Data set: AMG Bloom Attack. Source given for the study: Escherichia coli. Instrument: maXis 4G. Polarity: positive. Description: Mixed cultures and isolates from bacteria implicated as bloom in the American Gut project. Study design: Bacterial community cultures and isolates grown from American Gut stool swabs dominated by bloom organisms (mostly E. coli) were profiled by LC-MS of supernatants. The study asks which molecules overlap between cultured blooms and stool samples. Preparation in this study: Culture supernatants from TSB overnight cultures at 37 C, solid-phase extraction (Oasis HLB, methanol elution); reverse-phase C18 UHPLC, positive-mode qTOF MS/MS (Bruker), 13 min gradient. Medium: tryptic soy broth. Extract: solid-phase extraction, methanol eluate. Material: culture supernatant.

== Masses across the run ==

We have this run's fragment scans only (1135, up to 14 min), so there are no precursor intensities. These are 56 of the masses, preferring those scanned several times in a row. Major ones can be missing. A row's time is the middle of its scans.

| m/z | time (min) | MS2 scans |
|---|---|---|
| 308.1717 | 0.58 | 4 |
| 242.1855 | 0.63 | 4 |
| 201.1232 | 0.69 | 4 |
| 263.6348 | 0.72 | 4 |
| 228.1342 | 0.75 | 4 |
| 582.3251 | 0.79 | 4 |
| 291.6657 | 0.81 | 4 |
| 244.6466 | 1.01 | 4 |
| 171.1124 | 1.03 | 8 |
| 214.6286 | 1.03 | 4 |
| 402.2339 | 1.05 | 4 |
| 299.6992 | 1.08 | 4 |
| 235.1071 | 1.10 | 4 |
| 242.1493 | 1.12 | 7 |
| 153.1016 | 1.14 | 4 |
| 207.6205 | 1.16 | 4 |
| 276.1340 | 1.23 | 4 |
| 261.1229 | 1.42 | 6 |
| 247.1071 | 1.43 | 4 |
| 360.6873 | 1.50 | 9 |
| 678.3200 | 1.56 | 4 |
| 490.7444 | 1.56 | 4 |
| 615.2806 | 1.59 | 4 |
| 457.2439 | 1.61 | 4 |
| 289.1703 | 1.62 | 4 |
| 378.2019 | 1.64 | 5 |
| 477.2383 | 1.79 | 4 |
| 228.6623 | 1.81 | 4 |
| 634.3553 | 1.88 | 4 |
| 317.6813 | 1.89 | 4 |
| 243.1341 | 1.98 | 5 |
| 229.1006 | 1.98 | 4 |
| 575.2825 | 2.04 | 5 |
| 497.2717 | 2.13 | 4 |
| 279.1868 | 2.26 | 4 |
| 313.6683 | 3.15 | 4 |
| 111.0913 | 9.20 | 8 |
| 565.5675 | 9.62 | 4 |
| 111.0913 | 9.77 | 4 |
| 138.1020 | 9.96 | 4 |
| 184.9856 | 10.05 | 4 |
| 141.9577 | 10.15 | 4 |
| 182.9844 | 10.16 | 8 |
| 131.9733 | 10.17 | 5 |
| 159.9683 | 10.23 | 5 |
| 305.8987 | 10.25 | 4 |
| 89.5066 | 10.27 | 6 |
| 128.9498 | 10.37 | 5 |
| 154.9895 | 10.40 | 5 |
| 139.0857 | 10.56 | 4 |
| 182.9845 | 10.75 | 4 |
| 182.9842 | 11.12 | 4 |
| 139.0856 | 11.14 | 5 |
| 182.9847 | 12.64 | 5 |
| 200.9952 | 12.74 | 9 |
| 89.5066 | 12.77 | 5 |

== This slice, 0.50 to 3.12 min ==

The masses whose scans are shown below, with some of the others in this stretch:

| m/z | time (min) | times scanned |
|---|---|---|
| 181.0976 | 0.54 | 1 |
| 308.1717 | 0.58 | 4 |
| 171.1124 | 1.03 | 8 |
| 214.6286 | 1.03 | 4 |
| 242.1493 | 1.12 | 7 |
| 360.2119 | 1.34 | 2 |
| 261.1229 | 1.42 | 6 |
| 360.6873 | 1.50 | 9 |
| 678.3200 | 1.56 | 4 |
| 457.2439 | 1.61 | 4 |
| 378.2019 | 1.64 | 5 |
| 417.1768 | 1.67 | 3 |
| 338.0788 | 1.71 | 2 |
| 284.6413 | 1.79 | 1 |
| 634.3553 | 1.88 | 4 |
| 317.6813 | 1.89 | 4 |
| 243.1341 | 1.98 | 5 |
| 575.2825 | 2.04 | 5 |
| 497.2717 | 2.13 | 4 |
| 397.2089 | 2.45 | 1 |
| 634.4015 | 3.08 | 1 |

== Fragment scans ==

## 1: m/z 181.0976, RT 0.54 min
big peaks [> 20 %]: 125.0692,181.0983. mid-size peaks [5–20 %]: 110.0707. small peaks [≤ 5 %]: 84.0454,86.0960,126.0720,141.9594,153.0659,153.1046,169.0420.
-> Tentative composition C9H13N2O2+. Confidence 0.84.
Peak formulas, by exact mass:
- 84.0454 = C4H6NO+ loss of C5H7NO
- 125.0692 = C6H9N2O+ loss of C3H4O
- 153.0659 = C7H9N2O2+ loss of C2H4
- 181.0983 = C9H13N2O2+ (precursor)

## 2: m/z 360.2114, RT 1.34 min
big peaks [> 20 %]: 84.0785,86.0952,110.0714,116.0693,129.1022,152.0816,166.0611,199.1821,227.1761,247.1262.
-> Tentative composition C16H30N3O6+. This spectrum alone may not be enough to confirm it. Confidence 0.69.
Peak formulas, by exact mass:
- 86.0952 = C5H12N+
- 110.0714 = C5H8N3+
- 116.0693 = C5H10NO2+
- 129.1022 = C6H13N2O+
- 152.0816 = C7H10N3O+
- 166.0611 = C7H8N3O2+
- 227.1761 = C12H23N2O2+
- 247.1262 = C10H19N2O5+

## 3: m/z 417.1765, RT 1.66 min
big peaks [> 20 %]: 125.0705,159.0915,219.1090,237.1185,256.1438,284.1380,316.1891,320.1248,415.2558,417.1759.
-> Likely O=C(O)CC(NC(=O)C(Cc1c[nH]c2ccccc12)NC(=O)C1CCCN1)C(=O)O or a close isomer (C20H24N4O6, [M+H]+). Confidence 0.76.
Peak formulas, by exact mass:
- 125.0705 = C6H9N2O+
- 159.0915 = C10H11N2+
- 219.1090 = C7H15N4O4+
- 237.1185 = C7H17N4O5+
- 256.1438 = C15H18N3O+
- 284.1380 = C16H18N3O2+
- 320.1248 = C15H18N3O5+ loss of C5H7NO
- 417.1759 = C20H25N4O6+ (precursor)

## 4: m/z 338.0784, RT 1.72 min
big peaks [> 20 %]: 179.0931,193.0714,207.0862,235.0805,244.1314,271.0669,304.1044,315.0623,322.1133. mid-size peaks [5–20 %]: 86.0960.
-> Fragments with one fitting formula: 86.0960 C5H12N+. Commonly read as 86.0960 (leucine or isoleucine immonium), though other structures fit. No formula scored well. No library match.

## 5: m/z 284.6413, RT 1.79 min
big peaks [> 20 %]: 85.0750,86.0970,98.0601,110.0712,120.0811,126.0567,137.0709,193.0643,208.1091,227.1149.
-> No formula scored well. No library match.

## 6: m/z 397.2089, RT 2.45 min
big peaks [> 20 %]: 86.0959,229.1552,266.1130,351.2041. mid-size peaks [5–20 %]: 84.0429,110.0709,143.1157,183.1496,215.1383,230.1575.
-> Ion C18H29N4O6+, likely [M+H]+ of C18H28N4O6; structure open. Confidence 0.89. Likely class: Polypeptides.
Peak formulas, by exact mass:
- 86.0959 = C5H12N+
- 110.0709 = C5H8N3+
- 183.1496 = C10H19N2O+
- 215.1383 = C10H19N2O3+
- 229.1552 = C11H21N2O3+
- 266.1130 = C12H16N3O4+
- 351.2041 = C17H27N4O4+ loss of CH2O2

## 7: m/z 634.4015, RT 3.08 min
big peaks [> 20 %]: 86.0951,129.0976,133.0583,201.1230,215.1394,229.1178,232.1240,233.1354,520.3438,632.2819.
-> Fragments with one fitting formula: 86.0951 C5H12N+. Commonly read as 86.0951 (leucine or isoleucine immonium), though other structures fit. No formula scored well. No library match.

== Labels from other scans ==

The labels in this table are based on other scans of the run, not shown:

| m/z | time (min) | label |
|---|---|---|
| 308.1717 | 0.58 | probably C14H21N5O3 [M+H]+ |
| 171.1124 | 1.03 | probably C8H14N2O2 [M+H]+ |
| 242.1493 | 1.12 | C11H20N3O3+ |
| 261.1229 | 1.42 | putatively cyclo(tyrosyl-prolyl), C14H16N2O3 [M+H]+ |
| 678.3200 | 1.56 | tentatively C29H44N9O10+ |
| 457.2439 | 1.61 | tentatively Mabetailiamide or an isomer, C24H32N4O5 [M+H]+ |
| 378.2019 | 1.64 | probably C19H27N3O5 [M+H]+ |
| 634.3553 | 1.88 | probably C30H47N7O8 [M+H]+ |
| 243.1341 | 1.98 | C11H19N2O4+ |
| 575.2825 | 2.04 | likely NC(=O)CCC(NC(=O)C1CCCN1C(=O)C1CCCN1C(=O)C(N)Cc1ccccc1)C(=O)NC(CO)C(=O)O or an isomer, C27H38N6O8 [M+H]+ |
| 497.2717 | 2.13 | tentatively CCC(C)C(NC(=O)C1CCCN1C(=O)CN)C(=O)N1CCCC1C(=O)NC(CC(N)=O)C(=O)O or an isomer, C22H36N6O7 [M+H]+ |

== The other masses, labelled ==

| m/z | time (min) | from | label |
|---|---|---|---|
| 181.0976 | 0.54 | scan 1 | tentatively C9H13N2O2+ |
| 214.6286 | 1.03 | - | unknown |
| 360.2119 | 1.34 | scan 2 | tentatively C16H30N3O6+ |
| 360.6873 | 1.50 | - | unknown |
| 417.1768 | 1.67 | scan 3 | likely O=C(O)CC(NC(=O)C(Cc1c[nH]c2ccccc12)NC(=O)C1CCCN1)C(=O)O or an isomer, C20H24N4O6 [M+H]+ |
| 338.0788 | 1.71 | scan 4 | unknown |
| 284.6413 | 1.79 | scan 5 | unknown |
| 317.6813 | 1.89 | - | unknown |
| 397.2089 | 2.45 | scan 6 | probably C18H28N4O6 [M+H]+ |
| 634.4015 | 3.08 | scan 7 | unknown |